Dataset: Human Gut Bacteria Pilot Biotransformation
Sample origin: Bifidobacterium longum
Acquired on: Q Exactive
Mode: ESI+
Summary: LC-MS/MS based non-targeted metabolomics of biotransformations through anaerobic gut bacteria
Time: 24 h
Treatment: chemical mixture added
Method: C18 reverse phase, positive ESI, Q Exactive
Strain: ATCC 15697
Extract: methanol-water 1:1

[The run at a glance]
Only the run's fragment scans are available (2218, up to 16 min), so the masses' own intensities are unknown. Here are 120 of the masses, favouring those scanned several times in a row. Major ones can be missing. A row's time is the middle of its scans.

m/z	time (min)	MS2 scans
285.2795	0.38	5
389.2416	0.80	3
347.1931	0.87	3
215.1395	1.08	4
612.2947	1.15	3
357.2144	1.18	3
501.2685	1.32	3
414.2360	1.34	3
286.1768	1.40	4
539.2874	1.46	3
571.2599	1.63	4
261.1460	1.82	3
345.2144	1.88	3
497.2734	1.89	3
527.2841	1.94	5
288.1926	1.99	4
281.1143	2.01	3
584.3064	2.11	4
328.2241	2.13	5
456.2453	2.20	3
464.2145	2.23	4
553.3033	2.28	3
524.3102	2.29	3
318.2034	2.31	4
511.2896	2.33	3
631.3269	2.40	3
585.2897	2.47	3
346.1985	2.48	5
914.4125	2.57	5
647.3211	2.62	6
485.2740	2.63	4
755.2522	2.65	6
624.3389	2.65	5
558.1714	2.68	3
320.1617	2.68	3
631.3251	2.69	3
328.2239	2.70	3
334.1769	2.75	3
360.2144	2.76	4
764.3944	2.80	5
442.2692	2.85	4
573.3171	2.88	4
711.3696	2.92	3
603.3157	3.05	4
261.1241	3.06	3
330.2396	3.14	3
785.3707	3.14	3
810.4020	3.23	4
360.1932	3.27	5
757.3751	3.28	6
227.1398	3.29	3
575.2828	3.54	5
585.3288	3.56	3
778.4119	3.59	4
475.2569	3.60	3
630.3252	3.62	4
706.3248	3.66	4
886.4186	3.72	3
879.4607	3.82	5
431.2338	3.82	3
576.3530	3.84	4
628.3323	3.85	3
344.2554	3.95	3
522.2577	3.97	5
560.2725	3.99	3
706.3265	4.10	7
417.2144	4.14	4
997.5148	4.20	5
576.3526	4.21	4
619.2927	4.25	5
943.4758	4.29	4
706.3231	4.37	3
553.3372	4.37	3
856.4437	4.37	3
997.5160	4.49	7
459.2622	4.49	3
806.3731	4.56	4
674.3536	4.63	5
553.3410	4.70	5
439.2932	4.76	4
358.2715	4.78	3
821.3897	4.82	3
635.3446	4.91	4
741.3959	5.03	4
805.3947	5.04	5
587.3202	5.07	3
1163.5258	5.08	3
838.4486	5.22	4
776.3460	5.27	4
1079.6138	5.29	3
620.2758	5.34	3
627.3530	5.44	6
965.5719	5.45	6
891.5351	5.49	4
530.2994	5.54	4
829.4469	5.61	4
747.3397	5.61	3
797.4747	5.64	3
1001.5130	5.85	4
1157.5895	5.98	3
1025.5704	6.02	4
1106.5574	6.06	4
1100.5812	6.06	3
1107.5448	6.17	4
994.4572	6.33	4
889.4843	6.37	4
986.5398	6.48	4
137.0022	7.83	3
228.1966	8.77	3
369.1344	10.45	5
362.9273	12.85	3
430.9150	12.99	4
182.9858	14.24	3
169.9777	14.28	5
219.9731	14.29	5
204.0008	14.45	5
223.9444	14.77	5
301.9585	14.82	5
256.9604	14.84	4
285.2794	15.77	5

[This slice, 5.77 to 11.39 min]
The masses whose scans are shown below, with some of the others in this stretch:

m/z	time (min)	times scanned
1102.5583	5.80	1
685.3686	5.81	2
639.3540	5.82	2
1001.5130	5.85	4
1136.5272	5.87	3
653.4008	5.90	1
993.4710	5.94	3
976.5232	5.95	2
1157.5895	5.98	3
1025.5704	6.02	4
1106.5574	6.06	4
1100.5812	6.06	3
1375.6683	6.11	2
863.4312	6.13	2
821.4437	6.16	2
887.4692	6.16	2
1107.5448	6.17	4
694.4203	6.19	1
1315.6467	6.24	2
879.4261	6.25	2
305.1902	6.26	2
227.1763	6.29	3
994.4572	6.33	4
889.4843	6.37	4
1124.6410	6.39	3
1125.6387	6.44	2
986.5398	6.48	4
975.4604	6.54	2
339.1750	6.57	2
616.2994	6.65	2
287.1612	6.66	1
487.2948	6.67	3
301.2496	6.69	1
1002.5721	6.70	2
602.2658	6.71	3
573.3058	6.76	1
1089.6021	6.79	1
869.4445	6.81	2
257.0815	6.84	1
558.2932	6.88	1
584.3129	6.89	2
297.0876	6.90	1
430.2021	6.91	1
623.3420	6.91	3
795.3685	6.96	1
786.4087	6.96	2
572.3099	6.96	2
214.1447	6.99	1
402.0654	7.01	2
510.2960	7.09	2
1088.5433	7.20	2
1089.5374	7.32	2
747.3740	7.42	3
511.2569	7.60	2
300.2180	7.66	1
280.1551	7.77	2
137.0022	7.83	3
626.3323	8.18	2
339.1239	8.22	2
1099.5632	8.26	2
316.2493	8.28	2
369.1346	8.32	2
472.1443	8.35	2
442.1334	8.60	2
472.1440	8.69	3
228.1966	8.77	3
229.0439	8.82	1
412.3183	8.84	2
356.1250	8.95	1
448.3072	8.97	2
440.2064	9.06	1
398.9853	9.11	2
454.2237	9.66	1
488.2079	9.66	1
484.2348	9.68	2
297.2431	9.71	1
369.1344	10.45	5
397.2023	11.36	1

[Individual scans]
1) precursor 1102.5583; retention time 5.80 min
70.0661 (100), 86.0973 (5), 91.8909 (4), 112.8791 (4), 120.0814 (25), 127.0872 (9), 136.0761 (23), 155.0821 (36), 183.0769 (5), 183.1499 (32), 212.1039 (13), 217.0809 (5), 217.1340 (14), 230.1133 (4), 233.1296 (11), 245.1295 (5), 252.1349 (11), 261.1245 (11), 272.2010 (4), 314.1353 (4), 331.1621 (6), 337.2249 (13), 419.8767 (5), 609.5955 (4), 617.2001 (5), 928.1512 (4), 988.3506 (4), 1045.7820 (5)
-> By mass alone: 155.0821 C7H11N2O2+, 136.0761 C8H10NO+, 127.0872 C6H11N2O+, 120.0814 C8H10N+, 86.0973 C5H12N+. Often a marker: 136.0761 (tyrosine immonium), 120.0814 (phenylalanine immonium); isomers are possible.

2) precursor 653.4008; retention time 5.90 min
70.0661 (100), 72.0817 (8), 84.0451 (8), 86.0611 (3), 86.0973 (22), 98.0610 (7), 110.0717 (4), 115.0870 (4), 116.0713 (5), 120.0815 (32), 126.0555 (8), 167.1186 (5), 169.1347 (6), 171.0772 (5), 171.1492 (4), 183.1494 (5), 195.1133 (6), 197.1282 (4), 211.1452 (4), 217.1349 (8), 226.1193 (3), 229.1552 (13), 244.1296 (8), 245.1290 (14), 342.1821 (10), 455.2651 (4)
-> By mass alone: 169.1347 C9H17N2O+, 167.1186 C9H15N2O+, 126.0555 C6H8NO2+, 120.0815 C8H10N+, 116.0713 C5H10NO2+, 98.0610 C5H8NO+, 86.0973 C5H12N+, 84.0451 C4H6NO+, 72.0817 C4H10N+. Often a marker: 120.0815 (phenylalanine immonium), 86.0973 (leucine or isoleucine immonium); isomers are possible.

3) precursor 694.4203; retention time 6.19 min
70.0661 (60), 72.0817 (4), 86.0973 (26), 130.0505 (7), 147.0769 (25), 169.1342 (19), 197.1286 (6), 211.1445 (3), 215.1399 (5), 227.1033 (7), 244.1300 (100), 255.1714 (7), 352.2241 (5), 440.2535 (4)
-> By mass alone: 169.1342 C9H17N2O+, 147.0769 C5H11N2O3+, 130.0505 C5H8NO3+, 86.0973 C5H12N+. Often a marker: 86.0973 (leucine or isoleucine immonium); isomers are possible.

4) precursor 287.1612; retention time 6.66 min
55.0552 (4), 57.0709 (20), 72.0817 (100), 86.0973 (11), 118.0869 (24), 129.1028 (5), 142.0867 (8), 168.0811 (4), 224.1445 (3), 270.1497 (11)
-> Ion C13H23N2O5+, likely [M+H]+ of C13H22N2O5; structure open. Likely class: Carboxylic acids and derivatives.
Peaks:
  142.0867 = C7H12NO2+
  129.1028 = C6H13N2O+
  118.0869 = C5H12NO2+
  86.0973 = C5H12N+
  72.0817 = C4H10N+
  57.0709 = C4H9+
  55.0552 = C4H7+

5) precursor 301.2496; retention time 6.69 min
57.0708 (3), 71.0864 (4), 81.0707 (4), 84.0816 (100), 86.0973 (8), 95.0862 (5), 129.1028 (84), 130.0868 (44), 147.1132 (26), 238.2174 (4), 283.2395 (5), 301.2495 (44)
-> C16H32N2O3, seen as [M+H]+. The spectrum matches Lys-C10:0, CCCCCCCCCC(=O)NC(CCCCN)C(=O)O (MSI level 2). The spectrum does not separate it from C10:0 N-Acyl Lysine (CCCCCCCCCC(=O)NCCCCC(N)C(=O)O).
Peaks:
  301.2495 = precursor
  283.2395 = C16H31N2O2+ (H2O lost)
  238.2174 = C15H28NO+ (CH5NO2 lost)
  147.1132 = C6H15N2O2+
  130.0868 = C6H12NO2+
  129.1028 = C6H13N2O+
  95.0862 = C7H11+
  84.0816 = C5H10N+
  81.0707 = C6H9+
  71.0864 = C5H11+
  57.0708 = C4H9+

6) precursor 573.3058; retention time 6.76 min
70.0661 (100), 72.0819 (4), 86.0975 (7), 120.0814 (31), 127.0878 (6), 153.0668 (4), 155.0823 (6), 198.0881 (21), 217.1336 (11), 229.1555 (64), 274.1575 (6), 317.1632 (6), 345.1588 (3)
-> Ion C28H41N6O7+, likely [M+H]+ of C28H40N6O7; structure open.
Peaks:
  229.1555 = C11H21N2O3+
  217.1336 = C13H17N2O+
  198.0881 = C8H12N3O3+
  155.0823 = C7H11N2O2+
  127.0878 = C6H11N2O+
  120.0814 = C8H10N+
  86.0975 = C5H12N+
  70.0661 = C4H8N+

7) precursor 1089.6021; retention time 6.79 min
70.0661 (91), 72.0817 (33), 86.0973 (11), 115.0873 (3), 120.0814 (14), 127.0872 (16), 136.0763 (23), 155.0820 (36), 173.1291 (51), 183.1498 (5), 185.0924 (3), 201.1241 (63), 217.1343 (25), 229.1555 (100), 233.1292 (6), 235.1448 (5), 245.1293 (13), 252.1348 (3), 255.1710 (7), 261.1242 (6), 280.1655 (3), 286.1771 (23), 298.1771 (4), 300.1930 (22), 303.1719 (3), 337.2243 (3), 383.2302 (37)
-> Composition C55H81N10O13+; not identified further.
Peaks:
  300.1930 = C14H26N3O4+
  286.1771 = C13H24N3O4+
  261.1242 = C14H17N2O3+
  255.1710 = C13H23N2O3+
  245.1293 = C14H17N2O2+
  235.1448 = C13H19N2O2+
  233.1292 = C13H17N2O2+
  229.1555 = C11H21N2O3+
  217.1343 = C13H17N2O+
  201.1241 = C9H17N2O3+
  183.1498 = C10H19N2O+
  173.1291 = C8H17N2O2+
  155.0820 = C7H11N2O2+
  136.0763 = C8H10NO+
  127.0872 = C6H11N2O+
  120.0814 = C8H10N+
  86.0973 = C5H12N+
  72.0817 = C4H10N+
  70.0661 = C4H8N+

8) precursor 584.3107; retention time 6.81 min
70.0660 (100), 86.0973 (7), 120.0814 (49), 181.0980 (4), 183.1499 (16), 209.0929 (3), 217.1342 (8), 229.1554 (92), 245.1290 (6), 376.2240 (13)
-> Ion C30H42N5O7+, likely [M+H]+ of C30H41N5O7; structure open. Likely class: Polypeptides.
Peaks:
  376.2240 = C20H30N3O4+
  245.1290 = C14H17N2O2+
  229.1554 = C11H21N2O3+
  217.1342 = C13H17N2O+
  183.1499 = C10H19N2O+
  181.0980 = C9H13N2O2+
  120.0814 = C8H10N+
  86.0973 = C5H12N+
  70.0660 = C4H8N+
Ranked candidates for C30H41N5O7 [M+H]+:
  CCC(C)C(NC(=O)C1CCCN1C(=O)C(Cc1ccccc1)NC(=O)C1CCCN1C(=O)C1CCC(=O)N1)C(=O)O (in silico) (0.11)
  CC(C)CC(NC(=O)C1CCCN1C(=O)C(Cc1ccccc1)NC(=O)C1CCCN1C(=O)C1CCC(=O)N1)C(=O)O (in silico) (0.03)
  not listed (0.86)

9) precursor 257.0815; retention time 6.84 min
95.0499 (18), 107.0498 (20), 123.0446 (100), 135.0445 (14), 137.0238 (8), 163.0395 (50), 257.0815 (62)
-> [M+H]+ of Dihydrodaidzein (C15H12O4); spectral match. O=C1c2ccc(O)cc2OCC1c1ccc(O)cc1. Class: Isoflavonoids.
Peaks:
  257.0815 = precursor
  163.0395 = C9H7O3+ (piece *C1COc2cc(O)ccc2C1=O)
  137.0238 = C7H5O3+
  135.0445 = C8H7O2+
  123.0446 = C7H7O2+
  107.0498 = C7H7O+
  95.0499 = C6H7O+ (piece *c1ccc(O)cc1)

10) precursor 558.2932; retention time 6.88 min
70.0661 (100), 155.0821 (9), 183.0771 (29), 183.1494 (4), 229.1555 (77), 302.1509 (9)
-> Composition C28H40N5O7+; not identified further.
Peaks:
  302.1509 = C16H20N3O3+
  229.1555 = C11H21N2O3+
  183.0771 = C8H11N2O3+
  155.0821 = C7H11N2O2+
  70.0661 = C4H8N+

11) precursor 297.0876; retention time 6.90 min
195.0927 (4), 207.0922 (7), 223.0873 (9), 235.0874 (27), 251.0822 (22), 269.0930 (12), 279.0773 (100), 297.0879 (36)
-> Ion C16H13N2O4+, likely [M+H]+ of C16H12N2O4; structure open.
Peaks:
  297.0879 = precursor
  279.0773 = C16H11N2O3+ (H2O lost)
  269.0930 = C15H13N2O3+ (CO lost)
  251.0822 = C15H11N2O2+ (CH2O2 lost)
  235.0874 = C15H11N2O+ (CH2O3 lost)
  223.0873 = C14H11N2O+ (C2H2O3 lost)
  207.0922 = C14H11N2+ (C2H2O4 lost)

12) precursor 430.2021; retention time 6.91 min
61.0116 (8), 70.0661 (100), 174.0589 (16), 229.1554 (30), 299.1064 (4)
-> Ion C19H32N3O6S+, likely [M+H]+ of C19H31N3O6S; structure open.
Peaks:
  229.1554 = C11H21N2O3+
  174.0589 = C7H12NO2S+
  70.0661 = C4H8N+
  61.0116 = C2H5S+

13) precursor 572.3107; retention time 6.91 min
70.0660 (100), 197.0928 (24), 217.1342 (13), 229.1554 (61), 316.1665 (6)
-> Ion C29H42N5O7+, likely [M+H]+ of C29H41N5O7; structure open.
Peaks:
  316.1665 = C17H22N3O3+
  229.1554 = C11H21N2O3+
  217.1342 = C13H17N2O+
  197.0928 = C9H13N2O3+
  70.0660 = C4H8N+

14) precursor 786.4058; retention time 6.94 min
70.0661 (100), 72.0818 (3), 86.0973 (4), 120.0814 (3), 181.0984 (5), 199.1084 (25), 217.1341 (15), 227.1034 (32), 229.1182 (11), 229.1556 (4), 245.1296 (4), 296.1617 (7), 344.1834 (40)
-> Composition C38H56N7O11+; not identified further.
Peaks:
  296.1617 = C14H22N3O4+
  245.1296 = C14H17N2O2+
  229.1556 = C11H21N2O3+
  229.1182 = C8H15N5O3+•
  227.1034 = C10H15N2O4+
  217.1341 = C13H17N2O+
  199.1084 = C9H15N2O3+
  181.0984 = C9H13N2O2+
  86.0973 = C5H12N+
  70.0661 = C4H8N+

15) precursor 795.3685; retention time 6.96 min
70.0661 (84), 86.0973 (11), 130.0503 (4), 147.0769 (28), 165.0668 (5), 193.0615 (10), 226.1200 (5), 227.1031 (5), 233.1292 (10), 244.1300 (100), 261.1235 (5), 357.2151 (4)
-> By mass alone: 147.0769 C5H11N2O3+, 86.0973 C5H12N+.

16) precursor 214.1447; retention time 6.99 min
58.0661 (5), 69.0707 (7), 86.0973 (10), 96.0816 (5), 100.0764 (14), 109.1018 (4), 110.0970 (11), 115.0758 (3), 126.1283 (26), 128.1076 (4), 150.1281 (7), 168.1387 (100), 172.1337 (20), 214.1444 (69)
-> Ion C11H20NO3+, likely [M+H]+ of C11H19NO3; structure open. Likely class: Carboxylic acids and derivatives.
Peaks:
  214.1444 = precursor
  172.1337 = C9H18NO2+ (C2H2O lost)
  168.1387 = C10H18NO+ (CH2O2 lost)
  150.1281 = C10H16N+ (CH2O2 + H2O lost)
  126.1283 = C8H16N+ (C3H4O3 lost)
  110.0970 = C7H12N+
  109.1018 = C8H13+
  100.0764 = C5H10NO+
  96.0816 = C6H10N+
  86.0973 = C5H12N+
  69.0707 = C5H9+
  58.0661 = C3H8N+
Ranked candidates for C11H19NO3 [M+H]+:
  4-methyl-2-[[(Z)-4-oxopent-2-en-2-yl]amino]pentanoic acid, CC(=O)C=C(C)NC(CC(C)C)C(=O)O (0.30)
  CCC(C)C(NC(C)=CC(C)=O)C(=O)O (in silico) (0.03)
  not listed (0.67)

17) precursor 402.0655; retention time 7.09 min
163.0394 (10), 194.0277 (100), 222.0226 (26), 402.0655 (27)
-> Tentative composition C19H16NO7S+.
Peaks:
  402.0655 = precursor
  222.0226 = C10H8NO3S+
  194.0277 = C9H8NO2S+
  163.0394 = C9H7O3+

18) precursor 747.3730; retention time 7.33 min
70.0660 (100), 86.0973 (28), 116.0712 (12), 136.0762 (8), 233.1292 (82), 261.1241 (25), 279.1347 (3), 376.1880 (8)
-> Composition C39H51N6O9+; not identified further. Likely class: Polypeptides.
Peaks:
  376.1880 = C19H26N3O5+
  261.1241 = C14H17N2O3+
  233.1292 = C13H17N2O2+
  136.0762 = C8H10NO+
  116.0712 = C5H10NO2+
  86.0973 = C5H12N+
  70.0660 = C4H8N+

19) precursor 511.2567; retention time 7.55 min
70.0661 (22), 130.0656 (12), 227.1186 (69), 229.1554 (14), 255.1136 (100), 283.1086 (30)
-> Ion C27H35N4O6+, likely [M+H]+ of C27H34N4O6; structure open.
Peaks:
  283.1086 = C16H15N2O3+
  255.1136 = C15H15N2O2+
  229.1554 = C11H21N2O3+
  227.1186 = C14H15N2O+
  130.0656 = C9H8N+
  70.0661 = C4H8N+

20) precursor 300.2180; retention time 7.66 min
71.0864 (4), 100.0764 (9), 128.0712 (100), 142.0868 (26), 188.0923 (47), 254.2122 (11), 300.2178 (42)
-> Ion C16H30NO4+, likely [M+H]+ of C16H29NO4; structure open. Likely class: Carboxylic acids and derivatives.
Peaks:
  300.2178 = precursor
  254.2122 = C15H28NO2+ (CH2O2 lost)
  188.0923 = C8H14NO4+
  142.0868 = C7H12NO2+
  128.0712 = C6H10NO2+
  100.0764 = C5H10NO+
Ranked candidates for C16H29NO4 [M+H]+:
  4-(2-ethylhexoxy)-4-oxo-2-pyrrolidin-1-ylbutanoic acid, CCCCC(CC)COC(=O)CC(C(=O)O)N1CCCC1 (0.22)
  CCCCC(CC)COC(=O)CCN1CCCC1C(=O)O (in silico) (0.08)
  not listed (0.70)

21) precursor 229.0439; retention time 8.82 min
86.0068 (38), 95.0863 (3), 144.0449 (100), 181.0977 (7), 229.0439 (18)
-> Likely Indothiazinone, O=C(c1nccs1)c1c[nH]c2ccccc12 (C12H8N2OS, [M+H]+). Likely class: Indoles and derivatives.
Peaks:
  229.0439 = precursor
  144.0449 = C9H6NO+ (piece *C(=O)c1c[nH]c2ccccc12)
  86.0068 = C3H4NS+
Ranked candidates for C12H8N2OS [M+H]+:
  Indothiazinone, O=C(c1nccs1)c1c[nH]c2ccccc12 (0.80)
  not listed (0.20)

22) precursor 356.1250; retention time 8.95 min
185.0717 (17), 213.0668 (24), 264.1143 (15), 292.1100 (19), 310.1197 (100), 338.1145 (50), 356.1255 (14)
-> Ion C18H18N3O5+, likely [M+H]+ of C18H17N3O5; structure open.
Peaks:
  356.1255 = precursor
  338.1145 = C18H16N3O4+ (H2O lost)
  310.1197 = C17H16N3O3+ (CH2O2 lost)
  292.1100 = C17H14N3O2+ (CH2O2 + H2O lost)
  264.1143 = C16H14N3O+ (C2H4O4 lost)
  213.0668 = C12H9N2O2+
  185.0717 = C11H9N2O+

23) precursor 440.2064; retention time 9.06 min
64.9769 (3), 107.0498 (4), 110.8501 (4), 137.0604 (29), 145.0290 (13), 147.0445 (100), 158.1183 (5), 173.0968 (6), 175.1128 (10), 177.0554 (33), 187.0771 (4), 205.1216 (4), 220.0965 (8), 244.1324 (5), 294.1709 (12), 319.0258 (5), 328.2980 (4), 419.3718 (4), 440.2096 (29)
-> By mass alone: 158.1183 C8H16NO2+, 137.0604 C8H9O2+.

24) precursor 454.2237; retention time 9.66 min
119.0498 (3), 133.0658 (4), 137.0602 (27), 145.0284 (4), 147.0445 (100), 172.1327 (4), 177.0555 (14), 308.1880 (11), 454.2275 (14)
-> Tentative composition C26H32NO6+.
Peaks:
  454.2275 = precursor
  308.1880 = C17H26NO4+
  177.0555 = C10H9O3+
  147.0445 = C9H7O2+
  137.0602 = C8H9O2+

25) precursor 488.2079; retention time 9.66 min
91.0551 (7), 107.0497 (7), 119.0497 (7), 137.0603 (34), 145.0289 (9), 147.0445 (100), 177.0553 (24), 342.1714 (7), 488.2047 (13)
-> Composition C29H30NO6+; not identified further.
Peaks:
  488.2047 = precursor
  342.1714 = C20H24NO4+
  177.0553 = C10H9O3+
  147.0445 = C9H7O2+
  145.0289 = C9H5O2+
  137.0603 = C8H9O2+
  119.0497 = C8H7O+
  107.0497 = C7H7O+
  91.0551 = C7H7+

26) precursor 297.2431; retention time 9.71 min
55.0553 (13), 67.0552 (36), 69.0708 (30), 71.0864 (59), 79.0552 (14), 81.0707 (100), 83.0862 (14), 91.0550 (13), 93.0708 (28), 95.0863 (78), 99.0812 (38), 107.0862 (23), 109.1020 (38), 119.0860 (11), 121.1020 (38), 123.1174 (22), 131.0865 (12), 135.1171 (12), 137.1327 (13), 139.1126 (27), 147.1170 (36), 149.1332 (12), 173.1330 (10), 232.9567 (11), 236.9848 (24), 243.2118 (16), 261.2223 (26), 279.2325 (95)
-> Composition C18H33O3+; not identified further.
Peaks:
  279.2325 = C18H31O2+ (H2O lost)
  261.2223 = C18H29O+ (2 H2O lost)
  243.2118 = C18H27+ (3 H2O lost)
  149.1332 = C11H17+
  147.1170 = C11H15+
  139.1126 = C9H15O+
  137.1327 = C10H17+
  135.1171 = C10H15+
  131.0865 = C10H11+
  123.1174 = C9H15+
  121.1020 = C9H13+
  119.0860 = C9H11+
  109.1020 = C8H13+
  107.0862 = C8H11+
  99.0812 = C6H11O+
  95.0863 = C7H11+
  93.0708 = C7H9+
  91.0550 = C7H7+
  83.0862 = C6H11+
  81.0707 = C6H9+
  79.0552 = C6H7+
  71.0864 = C5H11+
  69.0708 = C5H9+
  67.0552 = C5H7+
  55.0553 = C4H7+

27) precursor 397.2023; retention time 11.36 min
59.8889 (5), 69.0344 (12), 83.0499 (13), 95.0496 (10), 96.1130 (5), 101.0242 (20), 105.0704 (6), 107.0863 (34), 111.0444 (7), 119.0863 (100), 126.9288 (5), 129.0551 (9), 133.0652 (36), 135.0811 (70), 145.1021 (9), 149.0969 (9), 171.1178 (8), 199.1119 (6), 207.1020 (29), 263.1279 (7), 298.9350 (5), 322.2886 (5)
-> Ion C24H29O5+, likely [M+H]+ of C24H28O5; structure open.
Peaks:
  263.1279 = C15H19O4+
  207.1020 = C12H15O3+
  199.1119 = C14H15O+
  171.1178 = C13H15+
  149.0969 = C10H13O+
  145.1021 = C11H13+
  135.0811 = C9H11O+
  133.0652 = C9H9O+
  129.0551 = C6H9O3+
  119.0863 = C9H11+
  111.0444 = C6H7O2+
  107.0863 = C8H11+
  105.0704 = C8H9+
  101.0242 = C4H5O3+
  95.0496 = C6H7O+
  83.0499 = C5H7O+
  69.0344 = C4H5O+

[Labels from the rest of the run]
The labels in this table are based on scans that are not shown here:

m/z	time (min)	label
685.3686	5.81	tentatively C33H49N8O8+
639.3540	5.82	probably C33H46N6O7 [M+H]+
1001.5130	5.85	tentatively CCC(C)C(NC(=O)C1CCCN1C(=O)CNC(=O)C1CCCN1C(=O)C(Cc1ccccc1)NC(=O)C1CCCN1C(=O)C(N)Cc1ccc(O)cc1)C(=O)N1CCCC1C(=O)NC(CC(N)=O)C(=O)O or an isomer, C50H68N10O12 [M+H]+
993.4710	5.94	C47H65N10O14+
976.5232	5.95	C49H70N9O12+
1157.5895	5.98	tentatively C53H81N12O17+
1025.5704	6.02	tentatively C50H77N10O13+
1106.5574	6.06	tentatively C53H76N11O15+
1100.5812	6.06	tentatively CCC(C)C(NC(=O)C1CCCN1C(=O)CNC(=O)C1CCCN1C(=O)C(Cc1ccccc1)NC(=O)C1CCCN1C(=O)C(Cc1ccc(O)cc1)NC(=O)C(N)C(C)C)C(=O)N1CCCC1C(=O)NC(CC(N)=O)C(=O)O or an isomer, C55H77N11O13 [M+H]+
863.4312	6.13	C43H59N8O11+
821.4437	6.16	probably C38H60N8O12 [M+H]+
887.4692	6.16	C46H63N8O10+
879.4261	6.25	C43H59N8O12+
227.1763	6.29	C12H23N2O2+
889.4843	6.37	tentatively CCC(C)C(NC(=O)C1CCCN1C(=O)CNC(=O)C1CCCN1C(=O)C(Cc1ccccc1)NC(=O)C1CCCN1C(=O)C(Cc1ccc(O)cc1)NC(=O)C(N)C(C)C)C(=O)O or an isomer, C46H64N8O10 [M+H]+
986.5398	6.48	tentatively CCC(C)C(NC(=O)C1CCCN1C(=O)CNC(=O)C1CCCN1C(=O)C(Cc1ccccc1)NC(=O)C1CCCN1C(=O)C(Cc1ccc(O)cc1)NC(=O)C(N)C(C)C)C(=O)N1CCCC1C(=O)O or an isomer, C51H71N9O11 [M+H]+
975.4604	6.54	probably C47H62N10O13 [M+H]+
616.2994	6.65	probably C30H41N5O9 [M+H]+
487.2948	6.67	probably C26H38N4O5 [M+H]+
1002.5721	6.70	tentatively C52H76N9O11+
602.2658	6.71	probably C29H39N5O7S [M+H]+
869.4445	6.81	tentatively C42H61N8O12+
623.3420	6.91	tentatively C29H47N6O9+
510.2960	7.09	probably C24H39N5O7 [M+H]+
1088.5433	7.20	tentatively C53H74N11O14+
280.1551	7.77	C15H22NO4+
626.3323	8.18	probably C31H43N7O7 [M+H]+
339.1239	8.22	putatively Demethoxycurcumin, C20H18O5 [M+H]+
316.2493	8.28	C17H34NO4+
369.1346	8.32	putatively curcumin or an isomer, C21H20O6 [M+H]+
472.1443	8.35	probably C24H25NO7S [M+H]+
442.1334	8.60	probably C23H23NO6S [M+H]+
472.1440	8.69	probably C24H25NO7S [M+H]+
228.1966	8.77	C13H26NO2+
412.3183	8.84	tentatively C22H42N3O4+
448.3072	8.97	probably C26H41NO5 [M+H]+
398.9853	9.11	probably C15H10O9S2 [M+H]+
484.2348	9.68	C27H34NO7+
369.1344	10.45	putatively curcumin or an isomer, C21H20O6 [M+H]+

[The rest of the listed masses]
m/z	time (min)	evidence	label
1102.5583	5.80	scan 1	unlabelled
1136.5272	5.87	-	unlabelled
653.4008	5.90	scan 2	unlabelled
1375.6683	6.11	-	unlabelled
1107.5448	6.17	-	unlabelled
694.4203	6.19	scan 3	unlabelled
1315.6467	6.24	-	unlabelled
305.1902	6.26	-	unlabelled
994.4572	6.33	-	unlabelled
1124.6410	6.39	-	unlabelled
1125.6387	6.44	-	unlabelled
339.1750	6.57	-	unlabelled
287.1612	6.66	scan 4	probably C13H22N2O5 [M+H]+
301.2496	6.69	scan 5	putatively Lys-C10:0 or an isomer, C16H32N2O3 [M+H]+
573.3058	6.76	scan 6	probably C28H40N6O7 [M+H]+
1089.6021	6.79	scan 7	C55H81N10O13+
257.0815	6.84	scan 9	putatively Dihydrodaidzein, C15H12O4 [M+H]+
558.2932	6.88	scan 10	C28H40N5O7+
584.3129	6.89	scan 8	probably C30H41N5O7 [M+H]+
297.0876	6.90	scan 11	probably C16H12N2O4 [M+H]+
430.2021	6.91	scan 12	probably C19H31N3O6S [M+H]+
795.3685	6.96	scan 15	unlabelled
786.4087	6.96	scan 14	C38H56N7O11+
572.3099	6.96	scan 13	probably C29H41N5O7 [M+H]+
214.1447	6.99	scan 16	probably C11H19NO3 [M+H]+
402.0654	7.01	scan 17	tentatively C19H16NO7S+
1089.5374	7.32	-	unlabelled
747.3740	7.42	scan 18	C39H51N6O9+
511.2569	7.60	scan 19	probably C27H34N4O6 [M+H]+
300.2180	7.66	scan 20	probably C16H29NO4 [M+H]+
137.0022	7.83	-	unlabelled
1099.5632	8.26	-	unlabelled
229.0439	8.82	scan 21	likely Indothiazinone, C12H8N2OS [M+H]+
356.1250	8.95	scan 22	probably C18H17N3O5 [M+H]+
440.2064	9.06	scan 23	unlabelled
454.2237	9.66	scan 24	tentatively C26H32NO6+
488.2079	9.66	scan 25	C29H30NO6+
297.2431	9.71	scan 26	C18H33O3+
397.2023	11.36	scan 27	probably C24H28O5 [M+H]+